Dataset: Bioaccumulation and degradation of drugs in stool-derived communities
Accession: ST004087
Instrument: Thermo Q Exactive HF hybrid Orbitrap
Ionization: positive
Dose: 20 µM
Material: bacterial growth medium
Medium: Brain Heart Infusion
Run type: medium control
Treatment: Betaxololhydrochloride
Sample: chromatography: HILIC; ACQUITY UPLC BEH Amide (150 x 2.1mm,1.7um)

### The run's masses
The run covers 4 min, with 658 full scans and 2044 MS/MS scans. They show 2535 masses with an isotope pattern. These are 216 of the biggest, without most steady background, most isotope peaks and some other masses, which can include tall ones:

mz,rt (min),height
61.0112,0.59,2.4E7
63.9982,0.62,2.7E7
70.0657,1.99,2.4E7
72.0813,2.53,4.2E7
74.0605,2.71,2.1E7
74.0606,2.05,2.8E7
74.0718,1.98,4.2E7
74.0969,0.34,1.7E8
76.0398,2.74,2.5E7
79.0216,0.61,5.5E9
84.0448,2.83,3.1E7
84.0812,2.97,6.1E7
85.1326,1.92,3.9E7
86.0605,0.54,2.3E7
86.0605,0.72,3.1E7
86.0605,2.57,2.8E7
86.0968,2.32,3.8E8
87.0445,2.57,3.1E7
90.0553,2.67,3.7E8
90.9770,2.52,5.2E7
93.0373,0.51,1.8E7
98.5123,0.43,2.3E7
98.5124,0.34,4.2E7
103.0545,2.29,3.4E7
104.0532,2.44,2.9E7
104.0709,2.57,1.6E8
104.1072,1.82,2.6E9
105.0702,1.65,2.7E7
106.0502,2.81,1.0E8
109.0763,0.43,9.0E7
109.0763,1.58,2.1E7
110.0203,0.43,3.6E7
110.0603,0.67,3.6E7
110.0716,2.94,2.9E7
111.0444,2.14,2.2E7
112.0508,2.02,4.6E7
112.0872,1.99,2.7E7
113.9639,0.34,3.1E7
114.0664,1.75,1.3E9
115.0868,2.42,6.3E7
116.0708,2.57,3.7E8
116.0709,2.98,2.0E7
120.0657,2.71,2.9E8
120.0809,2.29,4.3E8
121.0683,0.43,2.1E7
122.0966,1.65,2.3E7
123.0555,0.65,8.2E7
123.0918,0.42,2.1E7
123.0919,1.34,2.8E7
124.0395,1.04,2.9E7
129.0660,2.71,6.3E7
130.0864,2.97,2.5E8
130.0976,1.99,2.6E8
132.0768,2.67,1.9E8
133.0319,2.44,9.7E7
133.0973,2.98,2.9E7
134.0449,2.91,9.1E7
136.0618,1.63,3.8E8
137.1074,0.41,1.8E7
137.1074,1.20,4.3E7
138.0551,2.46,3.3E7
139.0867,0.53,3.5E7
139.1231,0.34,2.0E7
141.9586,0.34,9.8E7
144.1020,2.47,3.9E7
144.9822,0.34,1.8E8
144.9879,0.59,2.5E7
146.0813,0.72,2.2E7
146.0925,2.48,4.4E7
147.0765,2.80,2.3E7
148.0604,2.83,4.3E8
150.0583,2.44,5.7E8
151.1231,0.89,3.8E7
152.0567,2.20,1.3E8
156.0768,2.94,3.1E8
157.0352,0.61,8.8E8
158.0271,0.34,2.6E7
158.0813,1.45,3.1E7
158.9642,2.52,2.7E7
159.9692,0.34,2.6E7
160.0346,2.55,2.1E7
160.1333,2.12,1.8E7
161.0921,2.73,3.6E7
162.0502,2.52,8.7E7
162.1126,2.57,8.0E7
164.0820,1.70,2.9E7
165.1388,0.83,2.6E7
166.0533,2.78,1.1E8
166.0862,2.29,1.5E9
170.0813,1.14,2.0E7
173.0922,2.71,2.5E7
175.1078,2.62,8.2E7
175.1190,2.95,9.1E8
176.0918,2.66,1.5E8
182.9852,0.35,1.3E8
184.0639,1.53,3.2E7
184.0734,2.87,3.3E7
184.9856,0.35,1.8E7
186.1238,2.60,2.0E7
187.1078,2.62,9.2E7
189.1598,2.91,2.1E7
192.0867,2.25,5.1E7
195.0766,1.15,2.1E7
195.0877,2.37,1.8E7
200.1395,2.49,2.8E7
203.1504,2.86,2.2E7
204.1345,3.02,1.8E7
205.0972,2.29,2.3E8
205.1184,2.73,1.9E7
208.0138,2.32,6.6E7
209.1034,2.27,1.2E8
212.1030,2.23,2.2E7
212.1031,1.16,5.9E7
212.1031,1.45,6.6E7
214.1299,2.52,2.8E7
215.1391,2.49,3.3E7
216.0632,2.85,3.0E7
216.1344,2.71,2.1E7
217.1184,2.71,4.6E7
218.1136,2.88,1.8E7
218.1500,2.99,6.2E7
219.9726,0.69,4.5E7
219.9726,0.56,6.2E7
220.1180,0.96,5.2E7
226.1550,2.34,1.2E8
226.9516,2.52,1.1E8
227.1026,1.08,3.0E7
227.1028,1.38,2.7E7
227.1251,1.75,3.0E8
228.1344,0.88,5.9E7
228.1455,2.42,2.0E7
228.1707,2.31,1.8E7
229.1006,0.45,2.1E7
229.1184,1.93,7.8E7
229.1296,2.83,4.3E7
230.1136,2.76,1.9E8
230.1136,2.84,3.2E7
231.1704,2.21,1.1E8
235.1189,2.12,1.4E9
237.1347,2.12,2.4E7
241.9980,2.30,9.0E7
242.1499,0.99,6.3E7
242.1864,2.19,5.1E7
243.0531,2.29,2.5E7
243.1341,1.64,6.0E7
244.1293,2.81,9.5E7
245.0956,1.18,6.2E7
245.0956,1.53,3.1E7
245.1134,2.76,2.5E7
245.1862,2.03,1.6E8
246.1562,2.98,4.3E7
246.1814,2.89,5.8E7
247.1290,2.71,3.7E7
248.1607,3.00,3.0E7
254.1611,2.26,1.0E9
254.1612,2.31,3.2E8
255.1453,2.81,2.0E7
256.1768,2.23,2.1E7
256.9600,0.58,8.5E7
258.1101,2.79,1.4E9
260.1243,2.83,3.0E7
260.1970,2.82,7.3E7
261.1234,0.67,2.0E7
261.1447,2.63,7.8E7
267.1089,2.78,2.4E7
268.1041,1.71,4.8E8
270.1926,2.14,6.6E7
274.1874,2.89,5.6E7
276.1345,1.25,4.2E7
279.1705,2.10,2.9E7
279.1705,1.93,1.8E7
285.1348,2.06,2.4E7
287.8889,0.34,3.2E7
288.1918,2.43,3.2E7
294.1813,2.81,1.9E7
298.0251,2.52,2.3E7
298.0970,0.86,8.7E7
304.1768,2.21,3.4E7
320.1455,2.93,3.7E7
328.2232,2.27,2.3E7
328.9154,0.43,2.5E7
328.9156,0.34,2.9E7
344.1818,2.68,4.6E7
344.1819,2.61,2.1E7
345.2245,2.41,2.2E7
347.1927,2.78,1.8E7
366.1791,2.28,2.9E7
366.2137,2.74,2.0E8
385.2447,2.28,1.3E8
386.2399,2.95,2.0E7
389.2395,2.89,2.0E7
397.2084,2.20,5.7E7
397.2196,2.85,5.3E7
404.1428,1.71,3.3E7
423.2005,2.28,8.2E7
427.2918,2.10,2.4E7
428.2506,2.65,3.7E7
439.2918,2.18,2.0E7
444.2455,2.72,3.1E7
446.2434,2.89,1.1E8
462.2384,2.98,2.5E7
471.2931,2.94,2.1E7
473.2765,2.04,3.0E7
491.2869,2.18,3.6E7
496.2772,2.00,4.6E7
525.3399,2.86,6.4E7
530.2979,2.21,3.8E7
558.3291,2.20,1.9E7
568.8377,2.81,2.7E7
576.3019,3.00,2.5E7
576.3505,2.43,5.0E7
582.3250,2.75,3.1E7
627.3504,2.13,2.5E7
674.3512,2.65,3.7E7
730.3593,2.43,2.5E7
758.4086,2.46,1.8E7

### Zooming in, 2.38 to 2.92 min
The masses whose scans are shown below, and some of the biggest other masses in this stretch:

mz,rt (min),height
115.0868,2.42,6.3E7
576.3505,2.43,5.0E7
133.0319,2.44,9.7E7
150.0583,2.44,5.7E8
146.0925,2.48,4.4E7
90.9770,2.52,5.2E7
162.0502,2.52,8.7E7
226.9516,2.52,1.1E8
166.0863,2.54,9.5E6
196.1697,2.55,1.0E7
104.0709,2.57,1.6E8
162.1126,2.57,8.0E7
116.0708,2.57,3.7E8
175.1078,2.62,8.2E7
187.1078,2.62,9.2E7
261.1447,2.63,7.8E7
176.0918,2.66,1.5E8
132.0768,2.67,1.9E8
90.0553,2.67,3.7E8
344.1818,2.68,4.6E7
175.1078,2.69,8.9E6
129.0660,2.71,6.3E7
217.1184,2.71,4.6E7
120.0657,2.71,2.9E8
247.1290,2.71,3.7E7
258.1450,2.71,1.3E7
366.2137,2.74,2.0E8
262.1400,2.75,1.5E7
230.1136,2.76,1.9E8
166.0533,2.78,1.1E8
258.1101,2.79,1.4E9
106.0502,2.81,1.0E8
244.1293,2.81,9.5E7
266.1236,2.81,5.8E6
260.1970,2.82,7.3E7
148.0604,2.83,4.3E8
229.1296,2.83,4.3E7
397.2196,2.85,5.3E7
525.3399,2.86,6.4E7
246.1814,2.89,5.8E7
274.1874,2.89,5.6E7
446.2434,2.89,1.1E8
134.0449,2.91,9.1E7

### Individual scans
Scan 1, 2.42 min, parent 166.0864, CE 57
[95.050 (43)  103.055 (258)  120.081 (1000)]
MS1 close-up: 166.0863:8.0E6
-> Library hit: Phenylalanine; C9H11NO2; [M+H]+; NC(Cc1ccccc1)C(=O)O. Compound class: Carboxylic acids and derivatives.
Assigned peaks:
- m/z 120.081 C8H10N+ (CH2O2 lost)
- m/z 103.055 C8H7+ (CH5NO2 lost)
- m/z 95.050 C6H7O+ (C3H5NO lost)

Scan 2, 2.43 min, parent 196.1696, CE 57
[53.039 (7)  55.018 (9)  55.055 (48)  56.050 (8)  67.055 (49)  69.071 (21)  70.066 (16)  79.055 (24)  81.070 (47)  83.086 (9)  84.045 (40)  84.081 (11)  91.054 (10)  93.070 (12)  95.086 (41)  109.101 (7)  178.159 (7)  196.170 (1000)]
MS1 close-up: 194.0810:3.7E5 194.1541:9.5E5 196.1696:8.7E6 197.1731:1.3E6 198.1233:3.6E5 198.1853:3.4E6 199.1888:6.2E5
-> C12H22NO+; most likely C12H21NO as [M+H]+. No structure assigned.
Possible structures for C12H21NO [M+H]+ (probability):
- 5-[(E)-oct-1-enyl]pyrrolidin-2-one, CCCCCCC=CC1CCC(=O)N1: 0.16
- something else: 0.84
Assigned peaks:
- m/z 196.170 C12H22NO+ (precursor)
- m/z 178.159 C12H20N+ (H2O lost)
- m/z 109.101 C8H13+ (C4H9NO lost)
- m/z 95.086 C7H11+ (C5H11NO lost)
- m/z 93.070 C7H9+ (C5H13NO lost)
- m/z 91.054 C7H7+
- m/z 84.081 C5H10N+ (C7H12O lost)
- m/z 84.045 C4H6NO+ (C8H16 lost)
- m/z 83.086 C6H11+ (C6H11NO lost)
- m/z 81.070 C6H9+ (C6H13NO lost)
- m/z 79.055 C6H7+ (C6H15NO lost)
- m/z 70.066 C4H8N+ (C8H14O lost)
- m/z 69.071 C5H9+ (C7H13NO lost)
- m/z 67.055 C5H7+ (C7H15NO lost)
- m/z 56.050 C3H6N+ (C9H16O lost)
- m/z 55.055 C4H7+ (C8H15NO lost)
- m/z 55.018 C3H3O+ (C9H19N lost)
- m/z 53.039 C4H5+ (C8H17NO lost)

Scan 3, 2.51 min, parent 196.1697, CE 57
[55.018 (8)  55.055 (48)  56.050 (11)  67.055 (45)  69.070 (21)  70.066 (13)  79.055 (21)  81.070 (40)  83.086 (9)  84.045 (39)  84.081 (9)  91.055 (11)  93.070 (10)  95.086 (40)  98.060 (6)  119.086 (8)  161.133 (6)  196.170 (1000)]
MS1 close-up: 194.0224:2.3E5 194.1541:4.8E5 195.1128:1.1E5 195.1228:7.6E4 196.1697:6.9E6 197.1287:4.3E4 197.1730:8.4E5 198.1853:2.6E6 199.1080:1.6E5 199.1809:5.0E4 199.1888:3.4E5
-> Ion formula C12H22NO+; adduct and structure open.
Assigned peaks:
- m/z 196.170 C12H22NO+ (precursor)
- m/z 161.133 C12H17+ (H2O + NH3 lost)
- m/z 119.086 C9H11+
- m/z 98.060 C5H8NO+ (C7H14 lost)
- m/z 95.086 C7H11+ (C5H11NO lost)
- m/z 93.070 C7H9+ (C5H13NO lost)
- m/z 91.055 C7H7+
- m/z 84.081 C5H10N+ (C7H12O lost)
- m/z 84.045 C4H6NO+ (C8H16 lost)
- m/z 83.086 C6H11+ (C6H11NO lost)
- m/z 81.070 C6H9+ (C6H13NO lost)
- m/z 79.055 C6H7+ (C6H15NO lost)
- m/z 70.066 C4H8N+ (C8H14O lost)
- m/z 69.070 C5H9+ (C7H13NO lost)
- m/z 67.055 C5H7+ (C7H15NO lost)
- m/z 56.050 C3H6N+ (C9H16O lost)
- m/z 55.055 C4H7+ (C8H15NO lost)
- m/z 55.018 C3H3O+ (C9H19N lost)

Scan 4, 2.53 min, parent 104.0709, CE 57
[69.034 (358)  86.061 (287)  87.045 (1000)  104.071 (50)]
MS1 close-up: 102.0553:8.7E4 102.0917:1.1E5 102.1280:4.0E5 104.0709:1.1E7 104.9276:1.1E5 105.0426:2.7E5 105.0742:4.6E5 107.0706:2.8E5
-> C4H10NO2+; most likely C4H9NO2 as [M+H]+. No structure assigned.
Possible structures for C4H9NO2 [M+H]+ (probability):
- gamma-Aminobutyric acid, NCCCC(=O)O: 0.37
- something else: 0.63
Assigned peaks:
- m/z 104.071 C4H10NO2+ (precursor)
- m/z 87.045 C4H7O2+ (NH3 lost)
- m/z 86.061 C4H8NO+ (H2O lost)
- m/z 69.034 C4H5O+ (H2O + NH3 lost)

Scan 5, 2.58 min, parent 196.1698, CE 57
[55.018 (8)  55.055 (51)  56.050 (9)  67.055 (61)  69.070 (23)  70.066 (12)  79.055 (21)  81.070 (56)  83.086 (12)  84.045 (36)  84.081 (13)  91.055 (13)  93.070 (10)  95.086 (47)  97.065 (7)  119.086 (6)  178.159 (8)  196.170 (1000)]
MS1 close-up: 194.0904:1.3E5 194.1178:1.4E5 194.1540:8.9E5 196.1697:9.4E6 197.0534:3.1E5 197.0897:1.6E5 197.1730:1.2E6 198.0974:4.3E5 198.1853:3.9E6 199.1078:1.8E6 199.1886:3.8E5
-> C12H22NO+; most likely C12H21NO as [M+H]+. No structure assigned.
Possible structures for C12H21NO [M+H]+ (probability):
- 5-[(E)-oct-1-enyl]pyrrolidin-2-one, CCCCCCC=CC1CCC(=O)N1: 0.16
- something else: 0.84
Assigned peaks:
- m/z 196.170 C12H22NO+ (precursor)
- m/z 178.159 C12H20N+ (H2O lost)
- m/z 119.086 C9H11+
- m/z 97.065 C6H9O+ (C6H13N lost)
- m/z 95.086 C7H11+ (C5H11NO lost)
- m/z 93.070 C7H9+ (C5H13NO lost)
- m/z 91.055 C7H7+
- m/z 84.081 C5H10N+ (C7H12O lost)
- m/z 84.045 C4H6NO+ (C8H16 lost)
- m/z 83.086 C6H11+ (C6H11NO lost)
- m/z 81.070 C6H9+ (C6H13NO lost)
- m/z 79.055 C6H7+ (C6H15NO lost)
- m/z 70.066 C4H8N+ (C8H14O lost)
- m/z 69.070 C5H9+ (C7H13NO lost)
- m/z 67.055 C5H7+ (C7H15NO lost)
- m/z 56.050 C3H6N+ (C9H16O lost)
- m/z 55.055 C4H7+ (C8H15NO lost)
- m/z 55.018 C3H3O+ (C9H19N lost)

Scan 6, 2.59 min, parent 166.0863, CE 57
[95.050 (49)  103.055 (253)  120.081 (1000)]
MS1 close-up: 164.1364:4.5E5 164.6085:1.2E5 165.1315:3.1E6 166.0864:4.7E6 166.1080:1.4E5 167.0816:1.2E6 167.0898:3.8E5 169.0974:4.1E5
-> Putatively Phenylalanine (C9H11NO2, [M+H]+): c1cccc(CC(N)C(=O)O)c1. (Organic acids and derivatives / Carboxylic acids and derivatives).
Assigned peaks:
- m/z 120.081 C8H10N+ (CH2O2 lost)
- m/z 103.055 C8H7+ (CH5NO2 lost)
- m/z 95.050 C6H7O+ (C3H5NO lost)

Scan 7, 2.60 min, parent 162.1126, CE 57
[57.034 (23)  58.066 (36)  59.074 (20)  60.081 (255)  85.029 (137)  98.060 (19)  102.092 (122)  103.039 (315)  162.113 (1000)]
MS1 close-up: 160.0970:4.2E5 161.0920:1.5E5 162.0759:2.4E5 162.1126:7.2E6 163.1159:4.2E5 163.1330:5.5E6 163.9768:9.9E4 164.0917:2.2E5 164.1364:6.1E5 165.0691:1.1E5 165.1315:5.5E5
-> Ion formula C7H16NO3+; adduct and structure open. Likely class: Organonitrogen compounds.
Assigned peaks:
- m/z 162.113 C7H16NO3+ (precursor)
- m/z 103.039 C4H7O3+ (C3H9N lost)
- m/z 102.092 C5H12NO+ (C2H4O2 lost)
- m/z 98.060 C5H8NO+
- m/z 85.029 C4H5O2+
- m/z 60.081 C3H10N+ (C4H6O3 lost)
- m/z 58.066 C3H8N+ (C4H8O3 lost)
- m/z 57.034 C3H5O+ (C4H11NO2 lost)

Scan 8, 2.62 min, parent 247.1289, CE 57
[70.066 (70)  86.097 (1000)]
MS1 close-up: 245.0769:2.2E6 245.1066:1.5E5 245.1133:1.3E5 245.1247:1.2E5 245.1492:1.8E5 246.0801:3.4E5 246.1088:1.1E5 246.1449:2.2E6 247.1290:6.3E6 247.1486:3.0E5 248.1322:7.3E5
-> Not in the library, but it fragments like Leu-Glu (CC(C)CC(N)C(=O)NC(CCC(=O)O)C(=O)O) offset by -14.0157 = -CH2. That gives C10H18N2O5 ([M+H]+). Likely change: one CH2 fewer (demethylated form or lower homolog). The formula is firmer than the structure.
Assigned peaks:
- m/z 86.097 C5H12N+ (C5H7NO5 lost)
- m/z 70.066 C4H8N+ (C6H11NO5 lost)

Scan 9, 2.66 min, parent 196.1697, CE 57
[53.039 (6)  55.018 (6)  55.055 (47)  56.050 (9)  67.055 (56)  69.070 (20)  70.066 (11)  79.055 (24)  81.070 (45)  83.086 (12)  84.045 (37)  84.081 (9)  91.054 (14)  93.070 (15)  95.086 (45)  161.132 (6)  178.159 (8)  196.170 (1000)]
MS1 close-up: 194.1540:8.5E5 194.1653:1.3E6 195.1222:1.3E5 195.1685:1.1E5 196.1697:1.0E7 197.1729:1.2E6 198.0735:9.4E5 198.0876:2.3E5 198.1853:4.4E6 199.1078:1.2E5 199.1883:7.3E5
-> Ion formula C12H22NO+; adduct and structure open.
Assigned peaks:
- m/z 196.170 C12H22NO+ (precursor)
- m/z 178.159 C12H20N+ (H2O lost)
- m/z 161.132 C12H17+ (H2O + NH3 lost)
- m/z 95.086 C7H11+ (C5H11NO lost)
- m/z 93.070 C7H9+ (C5H13NO lost)
- m/z 91.054 C7H7+
- m/z 84.081 C5H10N+ (C7H12O lost)
- m/z 84.045 C4H6NO+ (C8H16 lost)
- m/z 83.086 C6H11+ (C6H11NO lost)
- m/z 81.070 C6H9+ (C6H13NO lost)
- m/z 79.055 C6H7+ (C6H15NO lost)
- m/z 70.066 C4H8N+ (C8H14O lost)
- m/z 69.070 C5H9+ (C7H13NO lost)
- m/z 67.055 C5H7+ (C7H15NO lost)
- m/z 56.050 C3H6N+ (C9H16O lost)
- m/z 55.055 C4H7+ (C8H15NO lost)
- m/z 55.018 C3H3O+ (C9H19N lost)
- m/z 53.039 C4H5+ (C8H17NO lost)

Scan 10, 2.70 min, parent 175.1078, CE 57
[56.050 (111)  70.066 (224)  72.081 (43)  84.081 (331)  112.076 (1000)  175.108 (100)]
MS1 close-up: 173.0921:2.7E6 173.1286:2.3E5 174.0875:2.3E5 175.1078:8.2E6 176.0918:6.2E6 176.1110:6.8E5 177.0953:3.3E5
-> Ion formula C7H15N2O3+; adduct and structure open. Likely class: Carboxylic acids and derivatives.
Possible structures for C7H14N2O3 [M+H]+ (probability):
- N-epsilon-Formyl-L-lysine, NC(CCCCNC=O)C(=O)O: 0.27
- something else: 0.73
Assigned peaks:
- m/z 175.108 C7H15N2O3+ (precursor)
- m/z 112.076 C6H10NO+ (CH5NO2 lost)
- m/z 84.081 C5H10N+ (C2H5NO3 lost)
- m/z 72.081 C4H10N+ (C3H5NO3 lost)
- m/z 70.066 C4H8N+ (C3H7NO3 lost)
- m/z 56.050 C3H6N+ (C4H9NO3 lost)

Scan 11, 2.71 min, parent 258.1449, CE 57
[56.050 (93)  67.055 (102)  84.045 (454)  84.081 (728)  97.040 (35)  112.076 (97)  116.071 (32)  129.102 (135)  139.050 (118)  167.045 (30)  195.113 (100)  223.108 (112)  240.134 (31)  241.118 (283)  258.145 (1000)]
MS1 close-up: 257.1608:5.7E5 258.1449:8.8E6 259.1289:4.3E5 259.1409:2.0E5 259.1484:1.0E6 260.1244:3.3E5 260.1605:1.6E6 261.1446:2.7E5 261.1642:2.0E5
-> C11H20N3O4+; most likely C11H19N3O4 as [M+H]+. No structure assigned. Likely class: Carboxylic acids and derivatives.
Assigned peaks:
- m/z 258.145 C11H20N3O4+ (precursor)
- m/z 241.118 C11H17N2O4+ (NH3 lost)
- m/z 240.134 C11H18N3O3+ (H2O lost)
- m/z 223.108 C11H15N2O3+ (H2O + NH3 lost)
- m/z 195.113 C10H15N2O2+ (CH5NO2 lost)
- m/z 139.050 C6H7N2O2+ (C5H13NO2 lost)
- m/z 129.102 C6H13N2O+ (C5H7NO3 lost)
- m/z 116.071 C5H10NO2+ (C6H10N2O2 lost)
- m/z 112.076 C6H10NO+ (C5H10N2O3 lost)
- m/z 97.040 C4H5N2O+ (C7H15NO3 lost)
- m/z 84.081 C5H10N+ (C6H10N2O4 lost)
- m/z 84.045 C4H6NO+ (C7H14N2O3 lost)
- m/z 67.055 C5H7+ (C6H13N3O4 lost)
- m/z 56.050 C3H6N+

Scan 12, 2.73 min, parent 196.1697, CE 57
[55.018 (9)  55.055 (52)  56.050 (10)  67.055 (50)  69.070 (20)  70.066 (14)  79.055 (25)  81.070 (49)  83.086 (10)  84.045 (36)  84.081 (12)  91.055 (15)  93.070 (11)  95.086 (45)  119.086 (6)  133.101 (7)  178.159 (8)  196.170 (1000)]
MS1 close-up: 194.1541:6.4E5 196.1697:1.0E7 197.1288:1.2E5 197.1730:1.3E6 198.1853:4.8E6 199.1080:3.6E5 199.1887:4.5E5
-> C12H22NO+; most likely C12H21NO as [M+H]+. No structure assigned.
Possible structures for C12H21NO [M+H]+ (probability):
- 5-[(E)-oct-1-enyl]pyrrolidin-2-one, CCCCCCC=CC1CCC(=O)N1: 0.16
- something else: 0.84
Assigned peaks:
- m/z 196.170 C12H22NO+ (precursor)
- m/z 178.159 C12H20N+ (H2O lost)
- m/z 133.101 C10H13+
- m/z 119.086 C9H11+
- m/z 95.086 C7H11+ (C5H11NO lost)
- m/z 93.070 C7H9+ (C5H13NO lost)
- m/z 91.055 C7H7+
- m/z 84.081 C5H10N+ (C7H12O lost)
- m/z 84.045 C4H6NO+ (C8H16 lost)
- m/z 83.086 C6H11+ (C6H11NO lost)
- m/z 81.070 C6H9+ (C6H13NO lost)
- m/z 79.055 C6H7+ (C6H15NO lost)
- m/z 70.066 C4H8N+ (C8H14O lost)
- m/z 69.070 C5H9+ (C7H13NO lost)
- m/z 67.055 C5H7+ (C7H15NO lost)
- m/z 56.050 C3H6N+ (C9H16O lost)
- m/z 55.055 C4H7+ (C8H15NO lost)
- m/z 55.018 C3H3O+ (C9H19N lost)

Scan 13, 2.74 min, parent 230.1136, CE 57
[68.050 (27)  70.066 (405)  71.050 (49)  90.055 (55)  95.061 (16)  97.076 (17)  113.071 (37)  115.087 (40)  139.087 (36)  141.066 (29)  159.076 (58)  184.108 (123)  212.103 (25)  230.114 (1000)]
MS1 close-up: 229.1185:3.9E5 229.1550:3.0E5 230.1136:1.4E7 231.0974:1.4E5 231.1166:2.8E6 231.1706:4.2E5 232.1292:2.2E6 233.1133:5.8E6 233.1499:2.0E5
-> Ion formula C9H16N3O4+; adduct and structure open. Likely class: Carboxylic acids and derivatives.
Assigned peaks:
- m/z 230.114 C9H16N3O4+ (precursor)
- m/z 212.103 C9H14N3O3+ (H2O lost)
- m/z 184.108 C8H14N3O2+ (CH2O2 lost)
- m/z 159.076 C6H11N2O3+ (C3H5NO lost)
- m/z 141.066 C6H9N2O2+ (C3H7NO2 lost)
- m/z 139.087 C7H11N2O+ (C2H5NO3 lost)
- m/z 115.087 C5H11N2O+ (C4H5NO3 lost)
- m/z 113.071 C5H9N2O+ (C4H7NO3 lost)
- m/z 97.076 C5H9N2+ (C4H7NO4 lost)
- m/z 95.061 C5H7N2+ (C4H9NO4 lost)
- m/z 90.055 C3H8NO2+ (C6H8N2O2 lost)
- m/z 71.050 C4H7O+ (C5H9N3O3 lost)
- m/z 70.066 C4H8N+ (C5H8N2O4 lost)
- m/z 68.050 C4H6N+ (C5H10N2O4 lost)

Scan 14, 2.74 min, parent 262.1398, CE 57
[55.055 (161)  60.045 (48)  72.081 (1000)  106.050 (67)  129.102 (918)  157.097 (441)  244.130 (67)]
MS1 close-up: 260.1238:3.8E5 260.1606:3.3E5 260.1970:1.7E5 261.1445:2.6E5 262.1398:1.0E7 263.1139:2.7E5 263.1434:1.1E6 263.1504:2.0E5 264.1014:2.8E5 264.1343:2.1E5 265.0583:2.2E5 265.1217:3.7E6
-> C10H20N3O5+; most likely C10H19N3O5 as [M+H]+. No structure assigned. Likely class: Polypeptides.
Possible structures for C10H19N3O5 [M+H]+ (probability):
- Gly-Val-Ser, CC(C)C(NC(=O)CN)C(=O)NC(CO)C(=O)O: 0.23
- Val-Gly-Ser, CC(C)C(N)C(=O)NCC(=O)NC(CO)C(=O)O: 0.06
- something else: 0.71
Assigned peaks:
- m/z 244.130 C10H18N3O4+ (H2O lost)
- m/z 157.097 C7H13N2O2+ (C3H7NO3 lost)
- m/z 129.102 C6H13N2O+ (C4H7NO4 lost)
- m/z 106.050 C3H8NO3+ (C7H12N2O2 lost)
- m/z 72.081 C4H10N+ (C6H10N2O5 lost)
- m/z 60.045 C2H6NO+
- m/z 55.055 C4H7+

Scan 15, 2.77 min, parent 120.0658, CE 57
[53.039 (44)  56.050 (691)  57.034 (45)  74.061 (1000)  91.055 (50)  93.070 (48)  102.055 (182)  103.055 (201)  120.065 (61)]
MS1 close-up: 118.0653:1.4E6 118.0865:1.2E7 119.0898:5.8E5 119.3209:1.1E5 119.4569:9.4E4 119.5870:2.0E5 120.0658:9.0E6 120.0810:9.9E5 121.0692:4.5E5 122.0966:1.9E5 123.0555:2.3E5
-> Ion formula C4H10NO3+; adduct and structure open. Likely class: Carboxylic acids and derivatives. Possibly formed in the source.
Assigned peaks:
- m/z 120.065 C4H10NO3+ (precursor)
- m/z 102.055 C4H8NO2+ (H2O lost)
- m/z 74.061 C3H8NO+ (CH2O2 lost)
- m/z 57.034 C3H5O+ (CH5NO2 lost)
- m/z 56.050 C3H6N+ (CH2O2 + H2O lost)

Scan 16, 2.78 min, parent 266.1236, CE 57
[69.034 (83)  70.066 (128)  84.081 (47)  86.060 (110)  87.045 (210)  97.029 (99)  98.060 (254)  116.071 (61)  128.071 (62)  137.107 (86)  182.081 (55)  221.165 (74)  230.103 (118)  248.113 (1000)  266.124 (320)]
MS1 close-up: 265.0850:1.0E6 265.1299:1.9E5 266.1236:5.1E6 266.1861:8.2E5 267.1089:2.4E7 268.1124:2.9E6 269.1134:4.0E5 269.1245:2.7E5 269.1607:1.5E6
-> C10H20NO7+; most likely C10H19NO7 as [M+H]+. No structure assigned. Likely class: Carboxylic acids and derivatives.
Possible structures for C10H19NO7 [M+H]+ (probability):
- 1-[(3-carboxypropyl)amino]-1-deoxy-fructofuranose, O=C(O)CCCNCC1(O)OC(CO)C(O)C1O: 0.30
- O=C(O)CCCNCC1(O)OCC(O)C(O)C1O: 0.09
- O=C(O)CCCNC1C(O)OC(CO)C(O)C1O: 0.06
- O=C(O)CCCNCC(=O)C(O)C(O)C(O)CO: 0.04
- O=C(O)CCCNCC1OC(O)(CO)C(O)C1O: 0.03
- something else: 0.48
Assigned peaks:
- m/z 266.124 C10H20NO7+ (precursor)
- m/z 248.113 C10H18NO6+ (H2O lost)
- m/z 230.103 C10H16NO5+ (2 H2O lost)
- m/z 182.081 C9H12NO3+
- m/z 128.071 C6H10NO2+ (C4H10O5 lost)
- m/z 116.071 C5H10NO2+ (C5H10O5 lost)
- m/z 98.060 C5H8NO+ (C5H12O6 lost)
- m/z 97.029 C5H5O2+
- m/z 87.045 C4H7O2+ (C6H13NO5 lost)
- m/z 86.060 C4H8NO+ (C6H12O6 lost)
- m/z 84.081 C5H10N+ (C5H10O7 lost)
- m/z 70.066 C4H8N+ (C6H12O7 lost)
- m/z 69.034 C4H5O+ (C6H15NO6 lost)

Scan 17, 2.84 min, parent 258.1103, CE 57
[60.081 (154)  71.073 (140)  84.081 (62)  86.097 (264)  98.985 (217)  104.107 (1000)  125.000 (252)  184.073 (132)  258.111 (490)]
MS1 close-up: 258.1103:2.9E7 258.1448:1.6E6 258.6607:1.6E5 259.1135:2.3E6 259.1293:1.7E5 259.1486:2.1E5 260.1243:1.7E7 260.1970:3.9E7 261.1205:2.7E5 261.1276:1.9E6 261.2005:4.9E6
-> Glycero-3-phosphocholine, C8H20NO6P, [M+H]+, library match (level 2). SMILES C[N+](C)(C)CCOP(=O)([O-])OCC(O)CO. Class: Glycerophospholipids.
Assigned peaks:
- m/z 258.111 C8H21NO6P+ (precursor)
- m/z 184.073 C5H15NO4P+ (C3H6O2 lost)
- m/z 125.000 C2H6O4P+ (C6H15NO2 lost)
- m/z 104.107 C5H14NO+ (C3H7O5P lost)
- m/z 98.985 H4O4P+ (C8H17NO2 lost)
- m/z 86.097 C5H12N+ (C3H9O6P lost)
- m/z 60.081 C3H10N+ (C5H11O6P lost)

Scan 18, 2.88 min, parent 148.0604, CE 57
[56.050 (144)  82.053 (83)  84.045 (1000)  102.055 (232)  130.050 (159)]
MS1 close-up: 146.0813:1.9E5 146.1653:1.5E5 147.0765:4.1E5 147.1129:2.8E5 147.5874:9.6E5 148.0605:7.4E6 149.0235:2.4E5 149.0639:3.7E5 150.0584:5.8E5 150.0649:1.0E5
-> [M+H]+ of glutamic acid (C5H9NO4); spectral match. NC(CCC(=O)O)C(=O)O. (Carboxylic acids and derivatives).
Assigned peaks:
- m/z 130.050 C5H8NO3+ (H2O lost)
- m/z 102.055 C4H8NO2+ (CH2O2 lost)
- m/z 84.045 C4H6NO+ (CH2O2 + H2O lost)
- m/z 56.050 C3H6N+ (C2H4O4 lost)

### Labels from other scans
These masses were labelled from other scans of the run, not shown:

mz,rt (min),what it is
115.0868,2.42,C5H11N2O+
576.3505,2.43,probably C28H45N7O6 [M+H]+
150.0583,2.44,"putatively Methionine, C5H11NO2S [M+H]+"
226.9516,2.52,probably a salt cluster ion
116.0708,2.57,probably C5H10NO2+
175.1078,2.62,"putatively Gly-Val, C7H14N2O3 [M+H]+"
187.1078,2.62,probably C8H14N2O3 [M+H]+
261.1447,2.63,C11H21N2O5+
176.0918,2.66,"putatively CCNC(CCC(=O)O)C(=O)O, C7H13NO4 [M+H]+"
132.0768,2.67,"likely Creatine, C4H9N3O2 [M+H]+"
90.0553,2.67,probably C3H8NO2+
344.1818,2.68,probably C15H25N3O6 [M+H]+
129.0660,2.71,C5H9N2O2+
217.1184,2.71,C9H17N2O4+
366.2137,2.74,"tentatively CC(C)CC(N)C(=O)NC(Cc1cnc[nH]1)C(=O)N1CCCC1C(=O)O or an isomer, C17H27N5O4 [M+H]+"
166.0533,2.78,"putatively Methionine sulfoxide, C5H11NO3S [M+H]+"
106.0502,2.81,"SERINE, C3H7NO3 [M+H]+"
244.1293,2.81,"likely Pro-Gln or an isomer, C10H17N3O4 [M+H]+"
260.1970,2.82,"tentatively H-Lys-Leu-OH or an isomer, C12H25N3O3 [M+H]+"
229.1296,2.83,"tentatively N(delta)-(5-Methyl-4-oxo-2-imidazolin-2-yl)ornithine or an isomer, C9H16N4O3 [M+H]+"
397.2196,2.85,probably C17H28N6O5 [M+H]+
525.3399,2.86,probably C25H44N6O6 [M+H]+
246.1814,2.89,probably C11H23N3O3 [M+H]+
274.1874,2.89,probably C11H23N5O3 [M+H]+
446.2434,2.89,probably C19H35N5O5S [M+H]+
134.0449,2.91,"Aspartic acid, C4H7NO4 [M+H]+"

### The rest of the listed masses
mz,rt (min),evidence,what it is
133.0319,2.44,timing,probably [M+H-NH3]+ of the molecule that gives 150.0583 (putatively Methionine)
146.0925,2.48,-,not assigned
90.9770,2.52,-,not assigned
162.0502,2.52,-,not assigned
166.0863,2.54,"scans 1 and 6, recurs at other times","putatively Phenylalanine, C9H11NO2 [M+H]+ (perhaps background, or a peak's tail)"
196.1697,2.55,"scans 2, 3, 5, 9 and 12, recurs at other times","probably C12H21NO [M+H]+ (perhaps background, or a peak's tail)"
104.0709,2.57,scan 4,probably C4H9NO2 [M+H]+
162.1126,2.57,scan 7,C7H16NO3+
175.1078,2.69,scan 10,C7H15N2O3+
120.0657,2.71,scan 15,C4H10NO3+
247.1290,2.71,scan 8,probably C10H18N2O5 [M+H]+
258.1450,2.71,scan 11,probably C11H19N3O4 [M+H]+
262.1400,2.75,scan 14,probably C10H19N3O5 [M+H]+
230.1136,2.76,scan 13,C9H16N3O4+
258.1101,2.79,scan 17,"putatively Glycero-3-phosphocholine, C8H20NO6P [M+H]+"
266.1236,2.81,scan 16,probably C10H19NO7 [M+H]+
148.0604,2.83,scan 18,"putatively glutamic acid, C5H9NO4 [M+H]+"

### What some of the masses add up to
- At 2.44 min, 2 masses probably come from one molecule, putatively Methionine (C5H11NO2S): 150.0583 [M+H]+ and 133.0319 [M+H-NH3]+.